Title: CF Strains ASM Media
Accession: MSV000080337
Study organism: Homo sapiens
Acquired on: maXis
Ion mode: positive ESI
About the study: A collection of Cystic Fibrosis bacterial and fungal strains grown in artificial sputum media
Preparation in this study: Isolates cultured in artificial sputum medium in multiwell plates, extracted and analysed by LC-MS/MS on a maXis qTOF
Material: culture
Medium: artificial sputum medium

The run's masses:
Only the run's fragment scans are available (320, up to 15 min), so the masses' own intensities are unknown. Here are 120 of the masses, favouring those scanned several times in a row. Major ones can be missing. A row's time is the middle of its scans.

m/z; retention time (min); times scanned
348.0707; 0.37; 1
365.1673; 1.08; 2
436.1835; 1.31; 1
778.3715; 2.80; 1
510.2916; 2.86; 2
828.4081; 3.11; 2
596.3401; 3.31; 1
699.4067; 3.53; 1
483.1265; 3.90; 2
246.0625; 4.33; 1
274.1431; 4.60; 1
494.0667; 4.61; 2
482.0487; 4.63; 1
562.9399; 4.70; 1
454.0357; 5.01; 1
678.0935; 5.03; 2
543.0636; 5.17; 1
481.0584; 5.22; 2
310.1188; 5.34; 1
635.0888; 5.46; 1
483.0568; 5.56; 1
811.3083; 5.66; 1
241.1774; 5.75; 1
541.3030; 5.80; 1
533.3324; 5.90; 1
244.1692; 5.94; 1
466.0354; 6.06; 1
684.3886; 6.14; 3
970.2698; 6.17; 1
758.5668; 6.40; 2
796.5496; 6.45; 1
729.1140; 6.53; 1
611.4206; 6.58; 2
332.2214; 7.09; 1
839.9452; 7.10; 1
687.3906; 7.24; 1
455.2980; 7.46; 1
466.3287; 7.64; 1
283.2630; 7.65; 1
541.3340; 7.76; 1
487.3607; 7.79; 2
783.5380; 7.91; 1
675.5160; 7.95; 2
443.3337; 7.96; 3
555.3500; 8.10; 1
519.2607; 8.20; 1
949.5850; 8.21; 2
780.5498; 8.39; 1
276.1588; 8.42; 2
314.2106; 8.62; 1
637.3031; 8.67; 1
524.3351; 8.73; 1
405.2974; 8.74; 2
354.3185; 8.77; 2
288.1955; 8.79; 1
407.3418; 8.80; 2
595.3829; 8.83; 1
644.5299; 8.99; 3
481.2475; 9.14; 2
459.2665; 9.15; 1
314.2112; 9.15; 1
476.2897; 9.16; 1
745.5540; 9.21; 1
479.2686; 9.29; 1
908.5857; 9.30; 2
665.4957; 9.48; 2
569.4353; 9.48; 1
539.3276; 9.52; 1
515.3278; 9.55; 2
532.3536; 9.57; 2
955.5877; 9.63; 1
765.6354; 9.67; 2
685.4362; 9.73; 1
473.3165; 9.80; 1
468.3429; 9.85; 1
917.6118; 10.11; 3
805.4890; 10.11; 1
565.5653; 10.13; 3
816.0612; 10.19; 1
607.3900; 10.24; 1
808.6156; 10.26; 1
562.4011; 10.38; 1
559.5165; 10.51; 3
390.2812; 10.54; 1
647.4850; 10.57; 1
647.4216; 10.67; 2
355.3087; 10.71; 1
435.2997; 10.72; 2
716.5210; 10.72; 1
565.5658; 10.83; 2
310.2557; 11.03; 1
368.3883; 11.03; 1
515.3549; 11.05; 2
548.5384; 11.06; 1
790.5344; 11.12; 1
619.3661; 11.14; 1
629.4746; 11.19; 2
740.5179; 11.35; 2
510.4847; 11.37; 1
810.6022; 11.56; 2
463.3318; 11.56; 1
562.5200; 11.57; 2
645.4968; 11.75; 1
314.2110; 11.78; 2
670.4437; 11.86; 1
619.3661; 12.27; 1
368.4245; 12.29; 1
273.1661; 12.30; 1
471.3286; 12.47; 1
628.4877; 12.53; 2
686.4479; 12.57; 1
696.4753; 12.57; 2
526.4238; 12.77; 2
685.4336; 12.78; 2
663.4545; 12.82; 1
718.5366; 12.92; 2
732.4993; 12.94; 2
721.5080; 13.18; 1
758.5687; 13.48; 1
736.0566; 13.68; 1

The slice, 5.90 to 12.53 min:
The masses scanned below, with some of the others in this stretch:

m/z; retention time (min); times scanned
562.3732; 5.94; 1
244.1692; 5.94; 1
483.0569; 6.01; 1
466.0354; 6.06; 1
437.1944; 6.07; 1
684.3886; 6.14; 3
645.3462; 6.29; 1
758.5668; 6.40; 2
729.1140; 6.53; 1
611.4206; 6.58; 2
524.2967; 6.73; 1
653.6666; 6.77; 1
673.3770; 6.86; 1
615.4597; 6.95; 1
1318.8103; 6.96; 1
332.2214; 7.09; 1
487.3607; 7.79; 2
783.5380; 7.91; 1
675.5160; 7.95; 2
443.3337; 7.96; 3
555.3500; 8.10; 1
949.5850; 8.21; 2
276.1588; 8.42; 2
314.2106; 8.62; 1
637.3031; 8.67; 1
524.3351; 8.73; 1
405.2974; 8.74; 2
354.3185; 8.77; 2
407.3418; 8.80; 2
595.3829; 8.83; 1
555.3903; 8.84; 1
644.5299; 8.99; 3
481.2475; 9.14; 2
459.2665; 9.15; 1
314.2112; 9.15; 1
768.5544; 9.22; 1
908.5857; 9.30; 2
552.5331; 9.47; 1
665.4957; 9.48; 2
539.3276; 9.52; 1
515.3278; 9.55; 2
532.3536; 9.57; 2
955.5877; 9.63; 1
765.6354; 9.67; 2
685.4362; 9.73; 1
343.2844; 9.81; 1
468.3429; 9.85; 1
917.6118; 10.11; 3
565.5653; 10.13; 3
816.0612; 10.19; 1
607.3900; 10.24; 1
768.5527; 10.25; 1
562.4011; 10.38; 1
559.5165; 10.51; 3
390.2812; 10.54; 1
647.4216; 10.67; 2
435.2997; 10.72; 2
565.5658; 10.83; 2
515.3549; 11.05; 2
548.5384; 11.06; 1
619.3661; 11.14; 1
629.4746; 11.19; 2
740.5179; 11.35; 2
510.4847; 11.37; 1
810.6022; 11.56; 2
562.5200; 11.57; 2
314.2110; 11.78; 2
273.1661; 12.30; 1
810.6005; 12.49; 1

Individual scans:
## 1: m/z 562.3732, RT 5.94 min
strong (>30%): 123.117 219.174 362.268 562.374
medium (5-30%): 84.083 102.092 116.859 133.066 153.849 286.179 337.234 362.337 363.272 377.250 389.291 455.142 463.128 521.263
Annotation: Low-mass fragments fit 123.117 C9H15+, 102.092 C5H12NO+.

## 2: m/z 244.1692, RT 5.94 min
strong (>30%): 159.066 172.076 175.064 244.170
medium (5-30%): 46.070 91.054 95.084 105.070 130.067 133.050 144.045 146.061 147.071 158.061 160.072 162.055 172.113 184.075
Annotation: C16H22NO+; most likely C16H21NO as [M+H]+. No structure assigned. Some main peaks are unassigned, so the spectrum may be mixed.

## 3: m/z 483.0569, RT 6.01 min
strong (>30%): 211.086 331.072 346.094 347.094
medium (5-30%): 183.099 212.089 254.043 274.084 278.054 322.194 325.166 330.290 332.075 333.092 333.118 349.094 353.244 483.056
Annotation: Ranked ion formulas (unconfirmed): C15H21N2O12P2+, score 0.11.

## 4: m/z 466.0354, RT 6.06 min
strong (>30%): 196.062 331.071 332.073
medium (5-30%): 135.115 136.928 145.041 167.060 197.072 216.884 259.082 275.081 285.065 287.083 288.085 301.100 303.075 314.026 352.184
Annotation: Unassigned.

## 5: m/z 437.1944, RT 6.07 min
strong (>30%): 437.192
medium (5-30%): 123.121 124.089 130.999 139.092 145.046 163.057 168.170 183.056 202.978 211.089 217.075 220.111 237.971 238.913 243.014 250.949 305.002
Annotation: Tentative composition C24H30NaO6+. A better scan would help confirm this.

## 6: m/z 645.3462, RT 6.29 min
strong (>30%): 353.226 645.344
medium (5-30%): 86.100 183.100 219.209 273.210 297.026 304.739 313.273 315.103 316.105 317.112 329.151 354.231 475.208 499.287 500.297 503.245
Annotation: Tentative composition C30H54NaO13+.
Annotated peaks:
- 183.100 C8H16NaO3+
- 297.026 C12H9O9+
- 313.273 C19H37O3+
- 499.287 C24H44NaO9+
- 645.344 C30H54NaO13+ precursor

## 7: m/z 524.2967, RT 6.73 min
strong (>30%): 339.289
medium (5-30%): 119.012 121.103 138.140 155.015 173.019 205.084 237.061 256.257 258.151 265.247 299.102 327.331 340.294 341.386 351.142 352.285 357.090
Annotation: Tentatively the lipid LPS 18:1 (C24H46NO9P, [M+H]+).

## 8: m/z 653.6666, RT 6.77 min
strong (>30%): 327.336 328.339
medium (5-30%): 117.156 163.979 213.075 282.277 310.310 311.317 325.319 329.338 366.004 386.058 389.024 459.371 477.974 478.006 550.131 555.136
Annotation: Tentative composition C40H85N4O2+. A better scan would help confirm this.
Annotated peaks:
- 310.310 C20H40NO+
- 311.317 C18H39N4+
- 325.319 C20H41N2O+
- 327.336 C20H43N2O+

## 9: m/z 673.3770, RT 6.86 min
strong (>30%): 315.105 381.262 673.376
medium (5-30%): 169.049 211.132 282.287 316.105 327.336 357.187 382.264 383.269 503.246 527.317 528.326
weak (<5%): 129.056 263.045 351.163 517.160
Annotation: [M+Na]+ of C32H58O13; a weak lead is Rha-Rha-C10-C10, CCCCCCCC(CC(=O)O)OC(=O)CC(CCCCCCC)OC1OC(C)C(O)C(O)C1OC1OC(C)C(O)C(O)C1O or something close to it. Likely class: Fatty Acyls.
Annotated peaks:
- 169.049 C8H9O4+
- 527.317 C26H48NaO9+
- 673.376 C32H58NaO13+ precursor

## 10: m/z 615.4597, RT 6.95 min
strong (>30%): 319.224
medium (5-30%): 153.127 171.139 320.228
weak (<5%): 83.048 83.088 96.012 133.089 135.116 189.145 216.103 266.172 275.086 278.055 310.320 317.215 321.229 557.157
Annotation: Ion formula C36H64NaO6+; adduct and structure open. A better scan would help confirm this.
Annotated peaks:
- 153.127 C10H17O+
- 171.139 C10H19O2+
- 319.224 C18H32NaO3+

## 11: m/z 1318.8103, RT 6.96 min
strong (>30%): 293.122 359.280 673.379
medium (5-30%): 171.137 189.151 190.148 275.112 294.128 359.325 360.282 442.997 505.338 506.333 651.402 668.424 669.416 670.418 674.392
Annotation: Tentative composition C64H120NO26+. Another ion of the same compound would help confirm this.
Annotated peaks:
- 171.137 C10H19O2+
- 275.112 C12H19O7+
- 293.122 C12H21O8+
- 294.128 C22H16N+
- 359.280 C20H39O5+
- 505.338 C26H49O9+
- 506.333 C25H48NO9+

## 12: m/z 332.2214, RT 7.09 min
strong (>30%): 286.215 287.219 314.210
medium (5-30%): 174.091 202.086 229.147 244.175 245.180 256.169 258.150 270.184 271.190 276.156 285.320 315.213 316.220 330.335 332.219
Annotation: Ion formula C20H30NO3+; adduct and structure open.
Annotated peaks:
- 174.091 C11H12NO+
- 202.086 C12H12NO2+
- 256.169 C17H22NO+ loss of C3H8O2
- 258.150 C16H20NO2+ loss of C4H10O
- 270.184 C18H24NO+ loss of C2H6O2
- 286.215 C19H28NO+ loss of CH2O2
- 314.210 C20H28NO2+ loss of H2O
- 332.219 C20H30NO3+ precursor

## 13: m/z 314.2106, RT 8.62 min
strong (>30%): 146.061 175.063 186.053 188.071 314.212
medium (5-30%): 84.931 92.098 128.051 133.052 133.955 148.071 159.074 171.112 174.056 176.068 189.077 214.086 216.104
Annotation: C20H28NO2+; most likely C20H27NO2 as [M+H]+. No structure assigned. Likely class: Quinolines and derivatives.
Annotated peaks:
- 146.061 C9H8NO+
- 174.056 C10H8NO2+
- 186.053 C11H8NO2+
- 188.071 C11H10NO2+
- 214.086 C13H12NO2+
- 314.212 C20H28NO2+ precursor
Ranked candidates for C20H27NO2 [M+H]+:
- 0.20 1-hydroxy-2-[(Z)-undec-4-enyl]quinolin-4-one, CCCCCCC=CCCCc1cc(=O)c2ccccc2n1O
- 0.04 2-((Z)-undec-4'-enyl)-4-hydroxyquinoline N-oxide, CCCCCCC=CCCCc1cc(O)c2ccccc2[n+]1[O-]
- 0.76 something else

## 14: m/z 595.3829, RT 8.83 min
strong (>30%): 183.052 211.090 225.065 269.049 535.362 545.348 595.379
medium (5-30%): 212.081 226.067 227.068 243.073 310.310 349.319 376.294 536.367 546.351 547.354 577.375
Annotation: Losses from the precursor: H2O to 577.375, C2H4O2 to 535.362.

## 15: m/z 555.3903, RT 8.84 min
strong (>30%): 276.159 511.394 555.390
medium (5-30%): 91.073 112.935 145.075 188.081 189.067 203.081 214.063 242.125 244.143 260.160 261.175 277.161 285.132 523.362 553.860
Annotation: Losses from the precursor: CH4O to 523.362.

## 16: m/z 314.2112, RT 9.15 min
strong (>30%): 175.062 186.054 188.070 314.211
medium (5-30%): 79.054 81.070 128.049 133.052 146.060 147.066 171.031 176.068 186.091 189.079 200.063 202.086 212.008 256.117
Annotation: C20H28NO2+; most likely C20H27NO2 as [M+H]+. No structure assigned. Likely class: Quinolines and derivatives.
Annotated peaks:
- 79.054 C6H7+
- 81.070 C6H9+
- 128.049 C9H6N+
- 146.060 C9H8NO+
- 186.054 C11H8NO2+
- 186.091 C12H12NO+
- 188.070 C11H10NO2+
- 202.086 C12H12NO2+
- 314.211 C20H28NO2+ precursor
Ranked candidates for C20H27NO2 [M+H]+:
- 0.18 1-hydroxy-2-[(Z)-undec-4-enyl]quinolin-4-one, CCCCCCC=CCCCc1cc(=O)c2ccccc2n1O
- 0.05 1-methoxy-3-methyl-2-[(E)-non-2-enyl]quinolin-4-one, CCCCCCC=CCc1c(C)c(=O)c2ccccc2n1OC
- 0.03 CCCCCCCC=CCc1[nH]c2ccccc2c(=O)c1OC (in silico)
- 0.74 something else

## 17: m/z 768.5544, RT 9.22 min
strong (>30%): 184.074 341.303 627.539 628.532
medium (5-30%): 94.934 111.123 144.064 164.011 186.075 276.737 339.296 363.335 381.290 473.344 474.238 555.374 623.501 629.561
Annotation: Ion formula C43H79NO8P+; adduct and structure open. Likely class: Glycerophospholipids.
Annotated peaks:
- 164.011 C4H7NO4P+
- 184.074 C5H15NO4P+
- 186.075 C8H12NO4+
- 341.303 C21H41O3+
- 627.539 C41H71O4+
- 628.532 C40H70NO4+

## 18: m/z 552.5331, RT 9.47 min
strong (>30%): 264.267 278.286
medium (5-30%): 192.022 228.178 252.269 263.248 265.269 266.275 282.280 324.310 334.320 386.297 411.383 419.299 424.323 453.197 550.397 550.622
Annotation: Lipid: Cer 35:1;O2 (C35H69NO3, [M+H]+). Sum composition; the individual chains are not resolved.
Annotated peaks:
- 252.269 C17H34N+
- 264.267 C18H34N+
- 278.286 C19H36N+
- 282.280 C18H36NO+
- 411.383 C26H51O3+

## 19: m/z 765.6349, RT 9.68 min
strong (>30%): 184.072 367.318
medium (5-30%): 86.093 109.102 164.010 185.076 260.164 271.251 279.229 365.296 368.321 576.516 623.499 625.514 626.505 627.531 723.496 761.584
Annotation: Low-mass fragments fit 109.102 C8H13+.

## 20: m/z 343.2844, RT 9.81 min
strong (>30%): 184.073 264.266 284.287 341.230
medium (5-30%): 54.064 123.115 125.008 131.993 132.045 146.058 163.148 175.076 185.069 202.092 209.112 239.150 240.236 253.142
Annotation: Not annotated.

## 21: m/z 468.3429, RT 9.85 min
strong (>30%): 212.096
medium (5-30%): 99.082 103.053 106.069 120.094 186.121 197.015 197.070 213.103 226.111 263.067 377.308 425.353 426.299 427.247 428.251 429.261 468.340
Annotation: Ion formula C28H47NNaO3+; adduct and structure open. Another ion of the same compound would help confirm this. Some main peaks are unassigned, so the spectrum may be mixed.

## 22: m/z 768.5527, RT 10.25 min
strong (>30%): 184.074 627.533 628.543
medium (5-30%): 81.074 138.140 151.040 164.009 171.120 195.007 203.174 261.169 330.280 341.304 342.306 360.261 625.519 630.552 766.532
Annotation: Ion formula C43H79NO8P+; adduct and structure open. Likely class: Glycerophospholipids.
Annotated peaks:
- 151.040 C8H7O3+
- 184.074 C5H15NO4P+
- 261.169 C13H25O5+
- 330.280 C22H36NO+
- 341.304 C21H41O3+
- 627.533 C41H71O4+
- 628.543 C37H75NO4P+

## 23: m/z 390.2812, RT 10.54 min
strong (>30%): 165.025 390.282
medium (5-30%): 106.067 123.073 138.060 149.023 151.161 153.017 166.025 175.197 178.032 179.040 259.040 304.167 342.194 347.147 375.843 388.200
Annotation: Not annotated.

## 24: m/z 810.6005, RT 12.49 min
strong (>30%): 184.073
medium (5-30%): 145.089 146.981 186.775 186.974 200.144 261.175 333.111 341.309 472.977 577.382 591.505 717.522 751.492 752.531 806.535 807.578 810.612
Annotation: C46H85NO8P+; most likely C46H84NO8P as [M+H]+. No structure assigned. Likely class: Glycerophospholipids.
Annotated peaks:
- 184.073 C5H15NO4P+
- 200.144 C14H18N+
- 577.382 C30H58O8P+
- 717.522 C43H74O6P+

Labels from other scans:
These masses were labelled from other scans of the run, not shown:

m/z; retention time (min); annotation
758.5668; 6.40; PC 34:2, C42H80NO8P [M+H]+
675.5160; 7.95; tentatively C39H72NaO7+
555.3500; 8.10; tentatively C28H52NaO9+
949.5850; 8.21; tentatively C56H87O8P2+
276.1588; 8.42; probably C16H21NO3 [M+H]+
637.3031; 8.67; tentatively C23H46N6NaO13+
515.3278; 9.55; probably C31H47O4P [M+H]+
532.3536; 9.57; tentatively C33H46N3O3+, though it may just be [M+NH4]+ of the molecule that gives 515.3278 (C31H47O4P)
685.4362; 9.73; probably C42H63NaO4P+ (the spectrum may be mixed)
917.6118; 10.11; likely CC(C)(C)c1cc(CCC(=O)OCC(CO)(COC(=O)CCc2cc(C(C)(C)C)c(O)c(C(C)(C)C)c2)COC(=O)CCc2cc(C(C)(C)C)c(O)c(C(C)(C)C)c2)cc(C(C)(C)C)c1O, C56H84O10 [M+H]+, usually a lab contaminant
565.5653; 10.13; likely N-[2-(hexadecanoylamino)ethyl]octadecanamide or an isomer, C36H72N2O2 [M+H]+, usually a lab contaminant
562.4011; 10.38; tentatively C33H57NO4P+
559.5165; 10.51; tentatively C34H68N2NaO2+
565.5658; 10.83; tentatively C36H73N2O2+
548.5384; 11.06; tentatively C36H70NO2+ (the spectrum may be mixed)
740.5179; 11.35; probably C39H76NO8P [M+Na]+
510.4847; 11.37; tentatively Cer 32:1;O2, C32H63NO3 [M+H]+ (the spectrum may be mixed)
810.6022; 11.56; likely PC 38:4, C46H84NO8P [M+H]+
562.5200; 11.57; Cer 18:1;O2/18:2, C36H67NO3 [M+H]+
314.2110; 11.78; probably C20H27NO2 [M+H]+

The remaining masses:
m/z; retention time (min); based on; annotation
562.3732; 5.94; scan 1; unknown
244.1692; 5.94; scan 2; probably C16H21NO [M+H]+ (the spectrum may be mixed)
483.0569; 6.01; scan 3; unknown
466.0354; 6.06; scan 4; unknown
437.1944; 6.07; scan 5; tentatively C24H30NaO6+
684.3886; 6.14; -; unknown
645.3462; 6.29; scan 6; tentatively C30H54NaO13+
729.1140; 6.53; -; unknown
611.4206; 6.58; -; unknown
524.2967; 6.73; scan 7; tentatively LPS 18:1, C24H46NO9P [M+H]+
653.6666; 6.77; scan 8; tentatively C40H85N4O2+
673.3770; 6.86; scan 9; tentatively Rha-Rha-C10-C10 or an isomer, C32H58O13 [M+Na]+
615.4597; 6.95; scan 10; probably C36H64NaO6+
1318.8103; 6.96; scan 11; tentatively C64H120NO26+
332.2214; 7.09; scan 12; C20H30NO3+
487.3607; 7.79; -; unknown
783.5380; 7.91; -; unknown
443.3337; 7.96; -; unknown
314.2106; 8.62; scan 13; probably C20H27NO2 [M+H]+
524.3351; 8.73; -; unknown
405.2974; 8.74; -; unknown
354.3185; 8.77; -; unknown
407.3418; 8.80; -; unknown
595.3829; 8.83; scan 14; unknown
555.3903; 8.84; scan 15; unknown
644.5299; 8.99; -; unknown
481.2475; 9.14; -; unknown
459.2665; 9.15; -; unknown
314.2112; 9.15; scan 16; probably C20H27NO2 [M+H]+
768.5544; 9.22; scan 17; C43H79NO8P+
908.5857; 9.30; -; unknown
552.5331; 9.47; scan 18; Cer 35:1;O2, C35H69NO3 [M+H]+
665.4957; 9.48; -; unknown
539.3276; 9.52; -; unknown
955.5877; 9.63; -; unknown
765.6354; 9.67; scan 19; unknown
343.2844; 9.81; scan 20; unknown
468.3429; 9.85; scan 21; probably C28H47NNaO3+ (the spectrum may be mixed)
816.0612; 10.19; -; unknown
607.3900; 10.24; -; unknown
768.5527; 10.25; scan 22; C43H79NO8P+
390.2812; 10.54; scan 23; unknown
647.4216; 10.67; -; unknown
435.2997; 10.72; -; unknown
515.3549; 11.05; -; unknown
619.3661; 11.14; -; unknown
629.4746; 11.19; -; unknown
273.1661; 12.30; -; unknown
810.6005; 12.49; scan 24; probably C46H84NO8P [M+H]+